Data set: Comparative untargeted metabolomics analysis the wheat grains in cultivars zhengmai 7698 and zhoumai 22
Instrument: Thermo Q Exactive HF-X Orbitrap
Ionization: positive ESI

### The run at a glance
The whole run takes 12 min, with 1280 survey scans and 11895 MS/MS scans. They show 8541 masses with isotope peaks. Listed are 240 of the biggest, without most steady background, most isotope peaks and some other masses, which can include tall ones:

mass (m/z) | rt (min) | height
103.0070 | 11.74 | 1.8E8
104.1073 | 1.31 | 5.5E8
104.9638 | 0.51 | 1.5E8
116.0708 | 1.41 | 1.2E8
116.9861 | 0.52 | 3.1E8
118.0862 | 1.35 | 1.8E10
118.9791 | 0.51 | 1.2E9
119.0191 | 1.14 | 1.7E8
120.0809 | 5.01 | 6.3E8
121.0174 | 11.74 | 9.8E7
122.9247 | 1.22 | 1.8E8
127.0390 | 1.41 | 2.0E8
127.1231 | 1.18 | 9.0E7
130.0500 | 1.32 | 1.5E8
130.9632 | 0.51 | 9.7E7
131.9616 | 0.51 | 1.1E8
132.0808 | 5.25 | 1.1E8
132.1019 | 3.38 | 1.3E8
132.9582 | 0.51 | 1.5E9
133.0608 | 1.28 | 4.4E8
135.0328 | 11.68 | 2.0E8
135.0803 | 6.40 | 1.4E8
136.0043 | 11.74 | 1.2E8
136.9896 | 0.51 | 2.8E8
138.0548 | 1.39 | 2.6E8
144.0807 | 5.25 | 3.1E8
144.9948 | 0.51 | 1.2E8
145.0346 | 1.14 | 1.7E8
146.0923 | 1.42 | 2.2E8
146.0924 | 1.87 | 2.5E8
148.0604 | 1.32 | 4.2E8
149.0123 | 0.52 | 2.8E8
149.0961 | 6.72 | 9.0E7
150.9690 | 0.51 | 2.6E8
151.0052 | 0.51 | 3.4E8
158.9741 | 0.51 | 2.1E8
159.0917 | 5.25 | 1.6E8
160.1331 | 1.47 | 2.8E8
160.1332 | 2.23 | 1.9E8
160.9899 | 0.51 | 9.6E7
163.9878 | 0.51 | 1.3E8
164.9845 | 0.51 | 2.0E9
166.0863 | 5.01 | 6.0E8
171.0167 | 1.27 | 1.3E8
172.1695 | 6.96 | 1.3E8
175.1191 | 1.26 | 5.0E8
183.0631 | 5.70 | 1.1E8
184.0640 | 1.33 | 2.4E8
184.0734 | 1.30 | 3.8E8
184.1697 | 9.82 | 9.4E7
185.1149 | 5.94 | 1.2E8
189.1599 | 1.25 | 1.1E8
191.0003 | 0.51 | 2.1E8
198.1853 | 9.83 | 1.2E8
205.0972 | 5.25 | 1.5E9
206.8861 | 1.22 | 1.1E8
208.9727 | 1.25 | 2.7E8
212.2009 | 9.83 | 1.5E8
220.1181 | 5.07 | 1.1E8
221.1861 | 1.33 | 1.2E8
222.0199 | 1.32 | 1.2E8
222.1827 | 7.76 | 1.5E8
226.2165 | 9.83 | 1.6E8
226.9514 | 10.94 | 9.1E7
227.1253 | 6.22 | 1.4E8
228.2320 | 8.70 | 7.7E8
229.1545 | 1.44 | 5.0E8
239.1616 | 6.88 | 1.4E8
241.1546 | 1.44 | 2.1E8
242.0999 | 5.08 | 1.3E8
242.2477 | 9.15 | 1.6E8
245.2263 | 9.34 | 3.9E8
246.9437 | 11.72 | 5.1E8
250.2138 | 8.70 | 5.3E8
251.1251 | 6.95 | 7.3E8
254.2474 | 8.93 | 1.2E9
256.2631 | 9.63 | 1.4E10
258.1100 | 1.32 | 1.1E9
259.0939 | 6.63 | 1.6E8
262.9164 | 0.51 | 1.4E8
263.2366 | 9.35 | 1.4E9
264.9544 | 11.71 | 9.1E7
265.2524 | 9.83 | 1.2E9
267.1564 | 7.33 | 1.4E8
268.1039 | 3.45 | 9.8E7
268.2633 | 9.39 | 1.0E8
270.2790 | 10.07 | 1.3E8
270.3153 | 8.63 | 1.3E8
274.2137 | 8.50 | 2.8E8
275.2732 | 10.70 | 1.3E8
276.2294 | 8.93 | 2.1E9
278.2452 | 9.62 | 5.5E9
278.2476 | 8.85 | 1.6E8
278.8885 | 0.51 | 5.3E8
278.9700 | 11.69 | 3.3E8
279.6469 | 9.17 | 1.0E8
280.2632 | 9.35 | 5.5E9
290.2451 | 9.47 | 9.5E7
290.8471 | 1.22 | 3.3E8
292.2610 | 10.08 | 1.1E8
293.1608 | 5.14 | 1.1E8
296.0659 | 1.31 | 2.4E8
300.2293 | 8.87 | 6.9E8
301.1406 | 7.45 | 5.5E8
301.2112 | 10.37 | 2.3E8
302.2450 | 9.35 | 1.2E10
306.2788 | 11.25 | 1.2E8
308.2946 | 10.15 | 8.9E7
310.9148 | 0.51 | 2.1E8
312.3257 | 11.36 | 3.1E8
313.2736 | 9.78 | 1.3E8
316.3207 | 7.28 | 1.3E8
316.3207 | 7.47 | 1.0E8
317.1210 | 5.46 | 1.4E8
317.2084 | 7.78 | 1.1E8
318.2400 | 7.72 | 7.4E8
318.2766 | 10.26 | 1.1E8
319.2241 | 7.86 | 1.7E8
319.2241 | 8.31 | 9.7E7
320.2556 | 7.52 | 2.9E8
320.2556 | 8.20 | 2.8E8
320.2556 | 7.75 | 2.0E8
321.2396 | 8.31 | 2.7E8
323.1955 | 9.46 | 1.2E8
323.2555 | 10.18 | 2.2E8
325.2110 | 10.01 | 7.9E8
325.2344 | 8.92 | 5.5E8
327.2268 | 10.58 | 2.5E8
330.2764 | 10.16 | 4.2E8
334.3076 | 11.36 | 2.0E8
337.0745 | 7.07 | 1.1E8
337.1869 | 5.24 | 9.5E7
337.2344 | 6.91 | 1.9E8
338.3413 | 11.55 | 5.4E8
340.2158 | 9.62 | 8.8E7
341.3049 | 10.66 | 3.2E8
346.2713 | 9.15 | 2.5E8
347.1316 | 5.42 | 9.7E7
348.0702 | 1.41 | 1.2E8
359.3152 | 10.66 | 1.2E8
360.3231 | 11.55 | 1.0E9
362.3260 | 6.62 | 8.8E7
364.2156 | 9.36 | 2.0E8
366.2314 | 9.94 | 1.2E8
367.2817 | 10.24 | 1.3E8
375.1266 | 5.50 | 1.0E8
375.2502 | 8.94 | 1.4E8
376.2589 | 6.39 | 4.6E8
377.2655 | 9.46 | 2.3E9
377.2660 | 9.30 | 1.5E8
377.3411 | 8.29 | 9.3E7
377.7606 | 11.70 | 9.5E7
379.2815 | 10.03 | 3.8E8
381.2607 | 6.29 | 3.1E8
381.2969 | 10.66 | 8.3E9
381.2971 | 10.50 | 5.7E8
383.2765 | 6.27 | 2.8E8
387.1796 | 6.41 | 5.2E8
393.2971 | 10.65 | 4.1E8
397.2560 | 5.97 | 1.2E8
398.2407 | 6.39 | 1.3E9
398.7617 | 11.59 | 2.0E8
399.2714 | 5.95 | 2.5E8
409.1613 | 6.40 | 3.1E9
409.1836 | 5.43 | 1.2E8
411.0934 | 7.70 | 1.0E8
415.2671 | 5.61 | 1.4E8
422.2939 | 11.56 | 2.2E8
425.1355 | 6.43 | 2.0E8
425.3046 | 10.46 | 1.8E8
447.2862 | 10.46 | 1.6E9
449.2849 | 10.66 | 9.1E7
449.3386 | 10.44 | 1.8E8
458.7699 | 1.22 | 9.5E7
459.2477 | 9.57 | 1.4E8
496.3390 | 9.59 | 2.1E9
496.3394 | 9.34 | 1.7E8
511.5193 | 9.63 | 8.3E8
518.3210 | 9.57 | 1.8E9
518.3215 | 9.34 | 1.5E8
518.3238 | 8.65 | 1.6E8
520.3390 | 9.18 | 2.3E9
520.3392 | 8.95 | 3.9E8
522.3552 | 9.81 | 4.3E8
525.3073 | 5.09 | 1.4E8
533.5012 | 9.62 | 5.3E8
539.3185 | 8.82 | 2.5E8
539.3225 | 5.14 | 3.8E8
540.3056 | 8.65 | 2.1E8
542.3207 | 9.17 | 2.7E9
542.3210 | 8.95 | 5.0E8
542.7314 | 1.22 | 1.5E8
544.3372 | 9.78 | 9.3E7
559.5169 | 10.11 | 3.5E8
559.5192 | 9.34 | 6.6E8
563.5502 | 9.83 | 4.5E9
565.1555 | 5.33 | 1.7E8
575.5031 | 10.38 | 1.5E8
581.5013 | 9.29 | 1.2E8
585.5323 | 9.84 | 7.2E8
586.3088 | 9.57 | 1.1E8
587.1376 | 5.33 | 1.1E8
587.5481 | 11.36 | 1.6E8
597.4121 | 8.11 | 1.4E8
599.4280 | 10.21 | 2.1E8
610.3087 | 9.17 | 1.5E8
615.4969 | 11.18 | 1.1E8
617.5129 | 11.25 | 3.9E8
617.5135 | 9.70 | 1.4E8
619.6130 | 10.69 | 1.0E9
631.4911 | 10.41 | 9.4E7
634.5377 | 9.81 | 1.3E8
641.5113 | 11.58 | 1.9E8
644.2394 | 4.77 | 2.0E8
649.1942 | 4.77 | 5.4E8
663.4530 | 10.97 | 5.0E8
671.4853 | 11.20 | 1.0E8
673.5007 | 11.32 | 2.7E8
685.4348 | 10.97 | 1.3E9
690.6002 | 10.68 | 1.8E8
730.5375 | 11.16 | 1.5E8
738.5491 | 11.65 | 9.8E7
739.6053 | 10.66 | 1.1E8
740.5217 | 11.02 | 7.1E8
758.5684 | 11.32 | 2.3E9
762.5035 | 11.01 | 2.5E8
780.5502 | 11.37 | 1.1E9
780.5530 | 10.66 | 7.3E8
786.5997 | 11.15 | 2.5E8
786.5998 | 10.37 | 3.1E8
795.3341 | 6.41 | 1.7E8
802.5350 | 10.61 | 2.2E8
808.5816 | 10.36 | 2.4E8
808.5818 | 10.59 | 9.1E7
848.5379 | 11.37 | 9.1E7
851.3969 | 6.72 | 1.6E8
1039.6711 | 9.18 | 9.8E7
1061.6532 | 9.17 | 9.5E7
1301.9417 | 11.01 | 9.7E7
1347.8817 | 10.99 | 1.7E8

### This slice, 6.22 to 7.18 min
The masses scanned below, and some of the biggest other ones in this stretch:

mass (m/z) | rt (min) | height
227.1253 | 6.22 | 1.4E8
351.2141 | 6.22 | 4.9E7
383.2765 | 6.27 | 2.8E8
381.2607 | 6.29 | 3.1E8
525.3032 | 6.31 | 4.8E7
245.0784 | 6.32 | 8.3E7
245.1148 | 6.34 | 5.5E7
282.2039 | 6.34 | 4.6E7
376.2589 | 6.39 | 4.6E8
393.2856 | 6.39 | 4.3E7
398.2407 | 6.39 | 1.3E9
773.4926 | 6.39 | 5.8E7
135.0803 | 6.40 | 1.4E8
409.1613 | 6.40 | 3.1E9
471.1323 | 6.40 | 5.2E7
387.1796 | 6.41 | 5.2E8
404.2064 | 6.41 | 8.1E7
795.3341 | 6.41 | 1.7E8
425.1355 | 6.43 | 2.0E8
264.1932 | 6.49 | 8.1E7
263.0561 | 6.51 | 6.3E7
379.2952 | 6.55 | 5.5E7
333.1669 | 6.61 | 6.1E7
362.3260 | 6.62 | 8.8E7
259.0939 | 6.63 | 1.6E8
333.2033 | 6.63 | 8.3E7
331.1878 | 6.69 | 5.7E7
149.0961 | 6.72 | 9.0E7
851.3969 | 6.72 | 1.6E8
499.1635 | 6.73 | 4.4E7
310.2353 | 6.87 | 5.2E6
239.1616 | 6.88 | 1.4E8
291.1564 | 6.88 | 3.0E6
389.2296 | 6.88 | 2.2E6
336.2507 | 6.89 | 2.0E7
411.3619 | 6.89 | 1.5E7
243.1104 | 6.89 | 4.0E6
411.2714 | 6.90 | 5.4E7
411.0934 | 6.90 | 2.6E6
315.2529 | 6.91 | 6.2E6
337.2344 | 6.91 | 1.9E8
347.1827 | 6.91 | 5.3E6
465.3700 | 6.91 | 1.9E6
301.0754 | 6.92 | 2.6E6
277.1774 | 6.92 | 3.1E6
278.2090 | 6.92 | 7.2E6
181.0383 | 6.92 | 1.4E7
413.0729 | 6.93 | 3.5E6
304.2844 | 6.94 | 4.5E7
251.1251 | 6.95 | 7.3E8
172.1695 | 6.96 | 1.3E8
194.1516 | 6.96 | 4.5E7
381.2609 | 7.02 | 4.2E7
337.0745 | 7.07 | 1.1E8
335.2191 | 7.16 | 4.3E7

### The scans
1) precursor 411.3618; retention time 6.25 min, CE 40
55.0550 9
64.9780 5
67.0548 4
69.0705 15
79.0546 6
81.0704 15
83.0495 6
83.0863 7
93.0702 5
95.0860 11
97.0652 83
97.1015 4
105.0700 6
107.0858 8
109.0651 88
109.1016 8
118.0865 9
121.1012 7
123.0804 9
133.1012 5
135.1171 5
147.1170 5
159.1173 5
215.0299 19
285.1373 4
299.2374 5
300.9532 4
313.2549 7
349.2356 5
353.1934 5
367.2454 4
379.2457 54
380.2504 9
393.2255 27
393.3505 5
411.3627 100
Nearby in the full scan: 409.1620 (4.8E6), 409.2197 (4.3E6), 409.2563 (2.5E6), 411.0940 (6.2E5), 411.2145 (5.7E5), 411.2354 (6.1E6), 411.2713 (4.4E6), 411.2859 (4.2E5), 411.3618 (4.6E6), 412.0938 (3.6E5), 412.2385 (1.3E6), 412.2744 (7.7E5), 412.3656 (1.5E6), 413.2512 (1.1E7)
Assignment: Ion C29H47O+, likely [M+H]+ of C29H46O; structure open. Likely class: Steroids and steroid derivatives.
Fragment ions:
- 55.0550 C4H7+
- 67.0548 C5H7+
- 69.0705 C5H9+
- 79.0546 C6H7+
- 81.0704 C6H9+
- 83.0495 C5H7O+
- 83.0863 C6H11+
- 93.0702 C7H9+
- 95.0860 C7H11+
- 97.0652 C6H9O+
- 97.1015 C7H13+
- 105.0700 C8H9+
- 107.0858 C8H11+
- 109.0651 C7H9O+
- 109.1016 C8H13+
- 121.1012 C9H13+
- 123.0804 C8H11O+
- 133.1012 C10H13+
- 135.1171 C10H15+
- 147.1170 C11H15+
- 159.1173 C12H15+
- 299.2374 C21H31O+
- 313.2549 C22H33O+ (loss of C7H14)
- 411.3627 C29H47O+ (precursor)
Structure candidates for C29H46O [M+H]+, most likely first:
- Stigmasta-4,22-dien-3-one, CCC(C=CC(C)C1CCC2C3CCC4=CC(=O)CCC4(C)C3CCC12C)C(C)C, p=0.15
- none of these, p=0.85

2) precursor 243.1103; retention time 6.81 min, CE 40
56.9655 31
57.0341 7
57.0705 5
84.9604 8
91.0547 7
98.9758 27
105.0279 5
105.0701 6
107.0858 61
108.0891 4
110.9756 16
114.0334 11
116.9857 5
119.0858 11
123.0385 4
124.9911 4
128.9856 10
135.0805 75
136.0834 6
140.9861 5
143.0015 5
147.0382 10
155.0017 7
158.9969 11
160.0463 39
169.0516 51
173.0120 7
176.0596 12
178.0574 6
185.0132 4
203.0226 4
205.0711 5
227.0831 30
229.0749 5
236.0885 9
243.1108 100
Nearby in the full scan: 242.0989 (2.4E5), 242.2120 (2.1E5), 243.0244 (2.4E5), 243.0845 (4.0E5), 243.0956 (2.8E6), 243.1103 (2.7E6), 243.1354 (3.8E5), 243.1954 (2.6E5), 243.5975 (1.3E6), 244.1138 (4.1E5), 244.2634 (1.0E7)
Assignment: Ion formula C12H16N2NaO2+; adduct and structure open. This ion alone may not settle the call. The spectrum may be mixed.

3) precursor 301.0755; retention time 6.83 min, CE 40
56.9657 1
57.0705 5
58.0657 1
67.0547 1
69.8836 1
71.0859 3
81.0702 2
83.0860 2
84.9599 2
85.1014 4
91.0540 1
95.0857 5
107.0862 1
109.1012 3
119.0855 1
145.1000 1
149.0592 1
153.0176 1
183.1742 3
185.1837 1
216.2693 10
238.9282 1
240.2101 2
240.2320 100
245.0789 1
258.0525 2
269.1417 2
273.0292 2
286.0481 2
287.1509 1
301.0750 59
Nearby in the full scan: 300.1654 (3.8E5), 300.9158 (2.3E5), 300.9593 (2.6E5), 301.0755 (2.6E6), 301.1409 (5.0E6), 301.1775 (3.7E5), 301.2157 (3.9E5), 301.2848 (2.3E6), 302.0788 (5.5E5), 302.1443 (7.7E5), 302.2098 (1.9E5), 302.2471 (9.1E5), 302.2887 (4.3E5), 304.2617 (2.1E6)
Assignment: Ion formula probably C18H15NaOP+. This ion alone may not settle the call. The spectrum may be mixed.

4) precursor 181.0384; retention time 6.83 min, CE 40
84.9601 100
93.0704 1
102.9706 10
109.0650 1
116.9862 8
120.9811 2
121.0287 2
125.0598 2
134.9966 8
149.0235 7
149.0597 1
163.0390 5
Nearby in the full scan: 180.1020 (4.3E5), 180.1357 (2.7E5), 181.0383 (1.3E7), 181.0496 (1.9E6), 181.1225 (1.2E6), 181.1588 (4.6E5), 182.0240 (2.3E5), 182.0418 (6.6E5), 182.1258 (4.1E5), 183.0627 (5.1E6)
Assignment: Reads as inorganic or metal-containing ion.

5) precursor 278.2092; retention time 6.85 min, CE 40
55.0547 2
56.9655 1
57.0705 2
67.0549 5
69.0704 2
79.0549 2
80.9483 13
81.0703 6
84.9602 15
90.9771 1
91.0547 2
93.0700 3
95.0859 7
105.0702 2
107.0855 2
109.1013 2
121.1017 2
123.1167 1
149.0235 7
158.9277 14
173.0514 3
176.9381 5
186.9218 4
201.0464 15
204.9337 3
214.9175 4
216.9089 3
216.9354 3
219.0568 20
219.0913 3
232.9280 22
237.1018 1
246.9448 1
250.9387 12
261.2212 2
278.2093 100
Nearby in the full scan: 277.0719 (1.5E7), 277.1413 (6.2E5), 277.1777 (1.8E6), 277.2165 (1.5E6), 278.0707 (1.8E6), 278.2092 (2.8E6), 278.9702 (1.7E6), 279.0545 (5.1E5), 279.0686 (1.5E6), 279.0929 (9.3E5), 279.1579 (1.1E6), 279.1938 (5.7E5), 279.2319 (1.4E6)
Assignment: Fragments with one fitting formula: 123.1167 C9H15+, 109.1013 C8H13+, 95.0859 C7H11+, 81.0703 C6H9+, 69.0704 C5H9+, 67.0549 C5H7+, 57.0705 C4H9+, 55.0547 C4H7+. The spectrum may be mixed.

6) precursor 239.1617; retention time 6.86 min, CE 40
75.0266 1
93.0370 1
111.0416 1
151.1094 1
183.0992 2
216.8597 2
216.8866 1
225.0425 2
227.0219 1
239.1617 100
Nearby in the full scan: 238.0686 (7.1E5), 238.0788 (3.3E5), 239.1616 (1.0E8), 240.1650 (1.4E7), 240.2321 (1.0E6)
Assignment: Ion formula probably C12H24NaO3+.

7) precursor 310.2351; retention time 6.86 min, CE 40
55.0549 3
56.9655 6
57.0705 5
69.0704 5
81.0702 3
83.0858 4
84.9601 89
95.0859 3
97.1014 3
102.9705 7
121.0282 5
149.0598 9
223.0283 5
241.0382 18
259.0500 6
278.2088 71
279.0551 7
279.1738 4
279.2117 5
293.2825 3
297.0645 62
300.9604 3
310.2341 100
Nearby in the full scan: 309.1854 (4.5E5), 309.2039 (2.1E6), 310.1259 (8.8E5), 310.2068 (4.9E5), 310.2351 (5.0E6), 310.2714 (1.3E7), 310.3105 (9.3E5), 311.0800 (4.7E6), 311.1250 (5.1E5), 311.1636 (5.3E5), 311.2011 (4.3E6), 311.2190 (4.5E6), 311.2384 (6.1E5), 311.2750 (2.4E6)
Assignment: Neutral losses: CH4O to 278.2088. Fragments with one fitting formula: 69.0704 C5H9+, 57.0705 C4H9+. The spectrum may be mixed.

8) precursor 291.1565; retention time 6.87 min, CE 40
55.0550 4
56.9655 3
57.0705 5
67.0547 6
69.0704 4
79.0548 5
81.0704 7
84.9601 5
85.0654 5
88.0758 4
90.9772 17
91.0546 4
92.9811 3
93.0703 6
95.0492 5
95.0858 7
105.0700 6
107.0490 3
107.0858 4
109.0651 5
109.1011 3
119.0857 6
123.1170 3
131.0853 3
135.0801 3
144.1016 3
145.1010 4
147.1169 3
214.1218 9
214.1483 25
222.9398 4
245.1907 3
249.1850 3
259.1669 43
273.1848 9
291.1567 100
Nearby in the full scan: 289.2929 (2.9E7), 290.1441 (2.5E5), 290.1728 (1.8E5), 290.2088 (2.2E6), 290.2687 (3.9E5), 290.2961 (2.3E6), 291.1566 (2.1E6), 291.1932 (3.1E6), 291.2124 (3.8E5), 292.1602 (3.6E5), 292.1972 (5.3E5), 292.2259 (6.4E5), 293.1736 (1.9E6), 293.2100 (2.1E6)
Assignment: Ion C15H24NaO4+, likely [M+Na]+ of C15H24O4; structure open. The spectrum may be mixed.

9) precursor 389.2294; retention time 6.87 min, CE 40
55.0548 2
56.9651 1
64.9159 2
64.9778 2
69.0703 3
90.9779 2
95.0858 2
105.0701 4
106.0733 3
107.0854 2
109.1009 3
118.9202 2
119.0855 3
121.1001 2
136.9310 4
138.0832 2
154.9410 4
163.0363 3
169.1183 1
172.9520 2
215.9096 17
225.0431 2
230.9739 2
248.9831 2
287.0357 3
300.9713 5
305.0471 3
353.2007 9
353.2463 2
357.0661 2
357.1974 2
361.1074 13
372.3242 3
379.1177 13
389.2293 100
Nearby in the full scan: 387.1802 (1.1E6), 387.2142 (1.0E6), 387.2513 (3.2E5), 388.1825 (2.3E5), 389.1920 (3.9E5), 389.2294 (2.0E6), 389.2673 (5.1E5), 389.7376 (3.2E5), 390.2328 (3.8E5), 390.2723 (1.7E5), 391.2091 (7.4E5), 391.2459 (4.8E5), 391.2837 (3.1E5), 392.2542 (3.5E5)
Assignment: Ion formula probably C21H34NaO5+. This ion alone may not settle the call.

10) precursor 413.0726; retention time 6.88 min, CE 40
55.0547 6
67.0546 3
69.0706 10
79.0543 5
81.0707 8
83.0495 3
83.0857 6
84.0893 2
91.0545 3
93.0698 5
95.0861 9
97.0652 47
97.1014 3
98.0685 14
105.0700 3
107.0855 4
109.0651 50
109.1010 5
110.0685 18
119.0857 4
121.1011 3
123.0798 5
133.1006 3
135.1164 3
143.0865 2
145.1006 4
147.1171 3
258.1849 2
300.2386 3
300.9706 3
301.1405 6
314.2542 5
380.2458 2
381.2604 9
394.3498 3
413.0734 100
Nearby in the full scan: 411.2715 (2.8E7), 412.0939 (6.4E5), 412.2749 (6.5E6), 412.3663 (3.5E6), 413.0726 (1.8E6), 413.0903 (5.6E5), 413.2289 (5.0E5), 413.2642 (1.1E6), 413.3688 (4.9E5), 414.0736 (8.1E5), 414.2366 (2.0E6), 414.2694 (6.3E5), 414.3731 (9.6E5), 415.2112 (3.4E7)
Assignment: Fragments with one fitting formula: 147.1171 C11H15+, 135.1164 C10H15+, 121.1011 C9H13+, 119.0857 C9H11+, 109.1010 C8H13+, 109.0651 C7H9O+, 107.0855 C8H11+, 105.0700 C8H9+, 97.1014 C7H13+, 97.0652 C6H9O+, 95.0861 C7H11+, 93.0698 C7H9+, 91.0545 C7H7+, 83.0857 C6H11+, 81.0707 C6H9+, 79.0543 C6H7+, 69.0706 C5H9+, 67.0546 C5H7+, 55.0547 C4H7+. The spectrum may be mixed.

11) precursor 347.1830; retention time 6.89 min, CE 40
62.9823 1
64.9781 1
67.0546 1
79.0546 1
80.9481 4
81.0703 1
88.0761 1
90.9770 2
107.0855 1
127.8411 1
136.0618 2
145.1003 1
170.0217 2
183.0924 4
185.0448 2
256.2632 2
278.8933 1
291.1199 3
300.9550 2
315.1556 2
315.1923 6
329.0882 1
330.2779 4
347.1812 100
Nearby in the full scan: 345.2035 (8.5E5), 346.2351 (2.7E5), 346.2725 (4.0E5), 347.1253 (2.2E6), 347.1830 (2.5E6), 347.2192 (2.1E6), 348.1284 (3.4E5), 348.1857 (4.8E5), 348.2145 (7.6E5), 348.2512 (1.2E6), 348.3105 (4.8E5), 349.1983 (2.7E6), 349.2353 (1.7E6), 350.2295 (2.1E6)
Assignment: Fragments with one fitting formula: 107.0855 C8H11+, 88.0761 C4H10NO+, 81.0703 C6H9+, 79.0546 C6H7+, 67.0546 C5H7+. The spectrum may be mixed.

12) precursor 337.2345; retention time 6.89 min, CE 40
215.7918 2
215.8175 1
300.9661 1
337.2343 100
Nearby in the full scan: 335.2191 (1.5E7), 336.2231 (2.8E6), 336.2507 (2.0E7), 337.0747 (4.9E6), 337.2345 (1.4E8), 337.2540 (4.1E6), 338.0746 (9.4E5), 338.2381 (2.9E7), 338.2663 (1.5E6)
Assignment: Ion formula C18H34NaO4+; adduct and structure open. This ion alone may not settle the call.

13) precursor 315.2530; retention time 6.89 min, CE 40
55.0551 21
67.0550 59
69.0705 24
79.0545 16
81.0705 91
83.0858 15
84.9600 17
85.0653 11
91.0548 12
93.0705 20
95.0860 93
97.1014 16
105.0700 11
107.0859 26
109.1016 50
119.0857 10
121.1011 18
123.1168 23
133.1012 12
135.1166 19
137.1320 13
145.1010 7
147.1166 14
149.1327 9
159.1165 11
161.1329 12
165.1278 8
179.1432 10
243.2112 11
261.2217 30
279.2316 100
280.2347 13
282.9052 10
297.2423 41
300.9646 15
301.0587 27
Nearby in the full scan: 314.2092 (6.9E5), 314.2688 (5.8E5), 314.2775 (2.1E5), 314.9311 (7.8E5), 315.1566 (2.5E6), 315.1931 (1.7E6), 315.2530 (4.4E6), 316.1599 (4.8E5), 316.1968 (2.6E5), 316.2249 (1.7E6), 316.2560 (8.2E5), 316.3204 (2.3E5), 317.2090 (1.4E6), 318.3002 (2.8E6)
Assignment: A weak lead: FA 18:1;O2, C18H34O4, [M+H]+. The spectrum may be mixed.
Fragment ions:
- 55.0551 C4H7+
- 67.0550 C5H7+
- 69.0705 C5H9+
- 79.0545 C6H7+
- 81.0705 C6H9+
- 83.0858 C6H11+
- 85.0653 C5H9O+
- 91.0548 C7H7+
- 93.0705 C7H9+
- 95.0860 C7H11+
- 97.1014 C7H13+
- 105.0700 C8H9+
- 107.0859 C8H11+
- 109.1016 C8H13+
- 119.0857 C9H11+
- 121.1011 C9H13+
- 123.1168 C9H15+
- 133.1012 C10H13+
- 135.1166 C10H15+
- 137.1320 C10H17+
- 145.1010 C11H13+
- 147.1166 C11H15+
- 149.1327 C11H17+
- 159.1165 C12H15+
- 161.1329 C12H17+
- 165.1278 C11H17O+
- 243.2112 C18H27+
- 261.2217 C18H29O+ (loss of 3 H2O)
- 279.2316 C18H31O2+ (loss of 2 H2O)
- 297.2423 C18H33O3+ (loss of H2O)

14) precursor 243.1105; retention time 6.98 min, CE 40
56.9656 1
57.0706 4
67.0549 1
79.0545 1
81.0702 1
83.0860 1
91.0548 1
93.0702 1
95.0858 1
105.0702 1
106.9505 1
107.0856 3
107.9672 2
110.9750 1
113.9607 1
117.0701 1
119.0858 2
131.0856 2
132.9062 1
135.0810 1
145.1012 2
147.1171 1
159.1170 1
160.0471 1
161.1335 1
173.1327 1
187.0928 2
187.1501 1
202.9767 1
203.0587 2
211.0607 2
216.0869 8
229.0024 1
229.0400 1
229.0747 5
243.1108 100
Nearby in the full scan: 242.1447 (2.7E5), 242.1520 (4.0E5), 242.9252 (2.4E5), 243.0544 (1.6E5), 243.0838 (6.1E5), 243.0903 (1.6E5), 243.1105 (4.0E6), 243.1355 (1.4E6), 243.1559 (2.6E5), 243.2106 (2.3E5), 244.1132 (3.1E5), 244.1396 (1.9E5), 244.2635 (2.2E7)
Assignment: Fragments with one fitting formula: 147.1171 C11H15+, 145.1012 C11H13+, 135.0810 C9H11O+, 131.0856 C10H11+, 119.0858 C9H11+, 117.0701 C9H9+, 107.0856 C8H11+, 105.0702 C8H9+, 95.0858 C7H11+, 93.0702 C7H9+, 91.0548 C7H7+, 83.0860 C6H11+, 81.0702 C6H9+, 79.0545 C6H7+, 67.0549 C5H7+, 57.0706 C4H9+.

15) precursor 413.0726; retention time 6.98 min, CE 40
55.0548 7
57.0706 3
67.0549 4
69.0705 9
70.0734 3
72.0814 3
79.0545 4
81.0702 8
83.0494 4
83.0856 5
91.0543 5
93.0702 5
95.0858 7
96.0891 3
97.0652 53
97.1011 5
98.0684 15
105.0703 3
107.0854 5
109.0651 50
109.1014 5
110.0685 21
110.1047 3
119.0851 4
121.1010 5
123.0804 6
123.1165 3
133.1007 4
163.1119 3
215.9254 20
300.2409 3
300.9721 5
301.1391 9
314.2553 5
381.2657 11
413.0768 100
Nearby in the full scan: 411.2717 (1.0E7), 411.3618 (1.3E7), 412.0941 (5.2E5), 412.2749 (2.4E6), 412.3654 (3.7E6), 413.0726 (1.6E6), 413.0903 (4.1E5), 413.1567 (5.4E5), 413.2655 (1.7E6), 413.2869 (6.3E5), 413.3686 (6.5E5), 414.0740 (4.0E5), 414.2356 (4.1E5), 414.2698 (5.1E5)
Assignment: Fragments with one fitting formula: 123.1165 C9H15+, 121.1010 C9H13+, 119.0851 C9H11+, 109.1014 C8H13+, 109.0651 C7H9O+, 107.0854 C8H11+, 105.0703 C8H9+, 97.1011 C7H13+, 97.0652 C6H9O+, 95.0858 C7H11+, 93.0702 C7H9+, 91.0543 C7H7+, 83.0856 C6H11+, 83.0494 C5H7O+, 81.0702 C6H9+, 79.0545 C6H7+, 72.0814 C4H10N+, 69.0705 C5H9+, 67.0549 C5H7+, 57.0706 C4H9+, 55.0548 C4H7+. The spectrum may be mixed.

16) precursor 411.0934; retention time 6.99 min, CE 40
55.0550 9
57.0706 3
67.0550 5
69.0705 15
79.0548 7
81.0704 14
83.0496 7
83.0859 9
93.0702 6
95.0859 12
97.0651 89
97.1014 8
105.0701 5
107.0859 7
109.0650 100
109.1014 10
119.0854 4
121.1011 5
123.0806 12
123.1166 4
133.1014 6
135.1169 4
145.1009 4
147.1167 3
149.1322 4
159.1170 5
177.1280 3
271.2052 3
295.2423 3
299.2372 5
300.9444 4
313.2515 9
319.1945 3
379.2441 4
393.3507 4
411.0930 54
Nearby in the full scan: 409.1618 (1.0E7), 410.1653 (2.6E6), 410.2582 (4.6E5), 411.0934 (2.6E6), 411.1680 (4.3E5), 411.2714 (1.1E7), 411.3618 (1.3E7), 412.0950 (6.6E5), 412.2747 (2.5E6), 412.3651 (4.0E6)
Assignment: Fragments with one fitting formula: 133.1014 C10H13+, 121.1011 C9H13+, 109.1014 C8H13+, 109.0650 C7H9O+, 107.0859 C8H11+, 105.0701 C8H9+, 97.1014 C7H13+, 97.0651 C6H9O+, 95.0859 C7H11+, 93.0702 C7H9+, 83.0859 C6H11+, 83.0496 C5H7O+, 81.0704 C6H9+, 79.0548 C6H7+, 69.0705 C5H9+, 55.0550 C4H7+. Tentative formulas, best first: C18H19O11+ 0.35; C19H23O6S2+ 0.12. The spectrum may be mixed.

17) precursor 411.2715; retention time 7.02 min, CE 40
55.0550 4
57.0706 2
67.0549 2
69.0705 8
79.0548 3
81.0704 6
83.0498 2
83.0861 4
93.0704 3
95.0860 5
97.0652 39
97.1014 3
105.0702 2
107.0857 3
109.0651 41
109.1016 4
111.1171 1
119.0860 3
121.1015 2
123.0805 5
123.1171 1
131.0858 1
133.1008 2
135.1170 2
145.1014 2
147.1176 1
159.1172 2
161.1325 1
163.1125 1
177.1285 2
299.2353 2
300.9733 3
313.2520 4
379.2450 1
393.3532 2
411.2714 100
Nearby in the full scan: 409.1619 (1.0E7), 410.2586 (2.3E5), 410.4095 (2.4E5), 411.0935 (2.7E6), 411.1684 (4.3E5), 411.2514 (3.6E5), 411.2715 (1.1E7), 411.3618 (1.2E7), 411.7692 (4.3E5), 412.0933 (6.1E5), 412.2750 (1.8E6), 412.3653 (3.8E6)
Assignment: Fragments with one fitting formula: 119.0860 C9H11+, 109.1016 C8H13+, 109.0651 C7H9O+, 107.0857 C8H11+, 105.0702 C8H9+, 97.1014 C7H13+, 97.0652 C6H9O+, 95.0860 C7H11+, 93.0704 C7H9+, 83.0861 C6H11+, 83.0498 C5H7O+, 81.0704 C6H9+, 79.0548 C6H7+, 69.0705 C5H9+, 55.0550 C4H7+. Tentative formulas, best first: C21H40NaO6+ 0.12. The spectrum may be mixed.

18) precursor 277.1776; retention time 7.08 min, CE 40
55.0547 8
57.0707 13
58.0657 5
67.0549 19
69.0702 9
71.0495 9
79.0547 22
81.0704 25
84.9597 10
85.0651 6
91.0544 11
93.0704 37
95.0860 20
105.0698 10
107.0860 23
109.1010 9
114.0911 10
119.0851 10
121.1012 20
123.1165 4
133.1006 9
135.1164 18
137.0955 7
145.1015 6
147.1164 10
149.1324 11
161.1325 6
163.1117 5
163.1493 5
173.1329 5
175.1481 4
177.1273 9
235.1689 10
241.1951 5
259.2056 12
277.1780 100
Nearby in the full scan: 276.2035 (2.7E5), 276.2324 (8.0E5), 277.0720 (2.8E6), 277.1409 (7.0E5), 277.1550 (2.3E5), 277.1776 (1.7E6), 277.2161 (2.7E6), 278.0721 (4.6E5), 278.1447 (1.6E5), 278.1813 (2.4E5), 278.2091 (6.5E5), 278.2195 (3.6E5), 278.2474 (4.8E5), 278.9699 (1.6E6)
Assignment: Ion formula probably C15H26NaO3+. A better scan would help confirm this. The spectrum may be mixed.
Fragment ions:
- 55.0547 C4H7+
- 57.0707 C4H9+
- 67.0549 C5H7+
- 69.0702 C5H9+
- 71.0495 C4H7O+
- 79.0547 C6H7+
- 81.0704 C6H9+
- 85.0651 C5H9O+
- 91.0544 C7H7+
- 93.0704 C7H9+
- 95.0860 C7H11+
- 105.0698 C8H9+
- 107.0860 C8H11+
- 109.1010 C8H13+
- 119.0851 C9H11+
- 121.1012 C9H13+
- 123.1165 C9H15+
- 133.1006 C10H13+
- 135.1164 C10H15+
- 137.0955 C9H13O+
- 145.1015 C11H13+
- 147.1164 C11H15+
- 149.1324 C11H17+
- 161.1325 C12H17+
- 163.1117 C11H15O+
- 163.1493 C12H19+
- 173.1329 C13H17+
- 175.1481 C13H19+
- 177.1273 C12H17O+
- 235.1689 C15H23O2+
- 277.1780 C15H26NaO3+ (precursor)

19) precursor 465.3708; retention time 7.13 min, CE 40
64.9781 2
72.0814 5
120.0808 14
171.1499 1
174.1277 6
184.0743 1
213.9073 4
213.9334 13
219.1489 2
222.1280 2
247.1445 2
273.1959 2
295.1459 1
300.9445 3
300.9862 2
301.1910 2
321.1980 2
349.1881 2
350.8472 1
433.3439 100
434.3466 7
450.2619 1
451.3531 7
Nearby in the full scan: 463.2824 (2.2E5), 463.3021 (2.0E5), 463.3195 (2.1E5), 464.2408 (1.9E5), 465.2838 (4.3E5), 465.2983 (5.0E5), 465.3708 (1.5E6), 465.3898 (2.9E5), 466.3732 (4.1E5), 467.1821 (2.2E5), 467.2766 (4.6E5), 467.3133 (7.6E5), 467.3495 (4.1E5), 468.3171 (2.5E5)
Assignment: Fragments with one fitting formula: 174.1277 C12H16N+, 120.0808 C8H10N+. Tentative formulas, best first: C27H49N2O4+ 0.12.

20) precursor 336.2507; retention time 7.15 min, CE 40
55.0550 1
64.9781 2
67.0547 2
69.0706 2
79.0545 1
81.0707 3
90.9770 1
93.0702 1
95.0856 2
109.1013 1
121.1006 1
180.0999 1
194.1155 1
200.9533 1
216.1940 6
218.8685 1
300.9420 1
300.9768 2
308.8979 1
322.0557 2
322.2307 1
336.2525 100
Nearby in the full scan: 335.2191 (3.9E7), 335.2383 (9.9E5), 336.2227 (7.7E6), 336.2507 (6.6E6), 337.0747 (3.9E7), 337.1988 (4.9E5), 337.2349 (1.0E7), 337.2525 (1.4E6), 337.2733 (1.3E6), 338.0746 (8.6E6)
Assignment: Ion formula probably C18H35NNaO3+. This spectrum alone may not be enough to confirm it. The spectrum may be mixed.

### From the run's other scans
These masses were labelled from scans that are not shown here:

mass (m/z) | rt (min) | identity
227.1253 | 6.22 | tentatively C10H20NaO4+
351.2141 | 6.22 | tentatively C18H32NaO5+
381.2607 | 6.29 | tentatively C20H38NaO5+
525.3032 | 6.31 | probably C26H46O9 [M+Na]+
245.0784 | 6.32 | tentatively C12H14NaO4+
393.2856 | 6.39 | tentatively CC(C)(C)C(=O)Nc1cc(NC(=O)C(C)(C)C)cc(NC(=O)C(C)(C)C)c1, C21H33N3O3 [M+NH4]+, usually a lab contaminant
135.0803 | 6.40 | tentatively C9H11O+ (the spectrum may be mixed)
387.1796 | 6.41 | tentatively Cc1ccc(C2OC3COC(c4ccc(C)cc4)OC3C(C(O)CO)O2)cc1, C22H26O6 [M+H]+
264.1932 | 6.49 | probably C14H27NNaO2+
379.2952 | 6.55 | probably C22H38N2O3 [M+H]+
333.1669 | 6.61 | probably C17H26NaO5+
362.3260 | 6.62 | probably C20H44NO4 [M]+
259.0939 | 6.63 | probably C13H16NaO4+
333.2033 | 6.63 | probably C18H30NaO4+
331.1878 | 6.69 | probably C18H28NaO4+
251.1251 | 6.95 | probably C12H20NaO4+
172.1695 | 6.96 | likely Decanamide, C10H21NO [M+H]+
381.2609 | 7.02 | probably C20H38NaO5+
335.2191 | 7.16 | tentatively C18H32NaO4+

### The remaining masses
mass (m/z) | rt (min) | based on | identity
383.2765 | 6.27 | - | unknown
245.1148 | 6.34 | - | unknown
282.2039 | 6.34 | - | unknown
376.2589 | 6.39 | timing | probably [M+H]+ of the molecule that gives 393.2856 (C21H33N3O3), usually a lab contaminant
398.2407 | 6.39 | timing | probably [M+Na]+ of the molecule that gives 393.2856 (C21H33N3O3), usually a lab contaminant
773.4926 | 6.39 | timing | probably [2M+Na]+ of the molecule that gives 393.2856 (C21H33N3O3), usually a lab contaminant
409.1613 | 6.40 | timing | probably [M+Na]+ of the molecule that gives 387.1796 (C22H26O6)
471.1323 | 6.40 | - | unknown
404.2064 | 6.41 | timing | probably [M+NH4]+ of the molecule that gives 387.1796 (C22H26O6)
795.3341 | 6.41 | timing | probably [2M+Na]+ of the molecule that gives 387.1796 (C22H26O6)
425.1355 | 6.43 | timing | probably [M+K]+ of the molecule that gives 387.1796 (C22H26O6)
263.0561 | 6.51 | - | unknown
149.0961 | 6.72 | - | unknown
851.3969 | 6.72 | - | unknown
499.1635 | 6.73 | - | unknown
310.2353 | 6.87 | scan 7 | unknown
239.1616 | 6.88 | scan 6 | tentatively C12H24NaO3+
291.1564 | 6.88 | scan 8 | probably C15H24O4 [M+Na]+ (the spectrum may be mixed)
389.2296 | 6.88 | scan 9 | tentatively C21H34NaO5+
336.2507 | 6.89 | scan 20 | tentatively C18H35NNaO3+ (the spectrum may be mixed)
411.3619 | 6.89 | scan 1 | probably C29H46O [M+H]+
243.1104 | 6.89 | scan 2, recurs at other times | probably C12H16N2NaO2+ (the spectrum may be mixed) (perhaps background, or a peak's tail)
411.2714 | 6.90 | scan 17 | unknown
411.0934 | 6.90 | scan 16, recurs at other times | unknown (perhaps background, or a peak's tail)
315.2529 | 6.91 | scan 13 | tentatively FA 18:1;O2, C18H34O4 [M+H]+ (the spectrum may be mixed)
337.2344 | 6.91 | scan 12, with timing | probably [M+Na]+ of the molecule that gives 315.2529 (tentatively FA 18:1;O2)
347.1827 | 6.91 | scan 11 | unknown
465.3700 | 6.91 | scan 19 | unknown
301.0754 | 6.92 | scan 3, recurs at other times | tentatively C18H15NaOP+ (the spectrum may be mixed) (perhaps background, or a peak's tail)
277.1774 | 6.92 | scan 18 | tentatively C15H26NaO3+ (the spectrum may be mixed)
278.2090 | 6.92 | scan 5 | unknown
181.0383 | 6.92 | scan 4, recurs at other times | probably an inorganic or metal-containing ion (perhaps background, or a peak's tail)
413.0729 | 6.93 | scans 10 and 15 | unknown
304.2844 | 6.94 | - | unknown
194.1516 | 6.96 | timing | probably [M+Na]+ of the molecule that gives 172.1695 (likely Decanamide)
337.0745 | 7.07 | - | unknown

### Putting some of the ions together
- At 6.39 min, 4 masses probably come from one molecule, tentatively CC(C)(C)C(=O)Nc1cc(NC(=O)C(C)(C)C)cc(NC(=O)C(C)(C)C)c1 (C21H33N3O3), usually a lab contaminant: 393.2856 [M+NH4]+, 376.2589 [M+H]+, 398.2407 [M+Na]+ and 773.4926 [2M+Na]+.
- At 6.41 min, 5 masses probably come from one molecule, tentatively Cc1ccc(C2OC3COC(c4ccc(C)cc4)OC3C(C(O)CO)O2)cc1 (C22H26O6): 387.1796 [M+H]+, 409.1613 [M+Na]+, 404.2064 [M+NH4]+, 425.1355 [M+K]+ and 795.3341 [2M+Na]+.
- At 6.91 min, 2 masses probably come from one molecule, tentatively FA 18:1;O2 (C18H34O4): 315.2529 [M+H]+ and 337.2344 [M+Na]+.
- At 6.96 min, 2 masses probably come from one molecule, likely Decanamide (C10H21NO): 172.1695 [M+H]+ and 194.1516 [M+Na]+.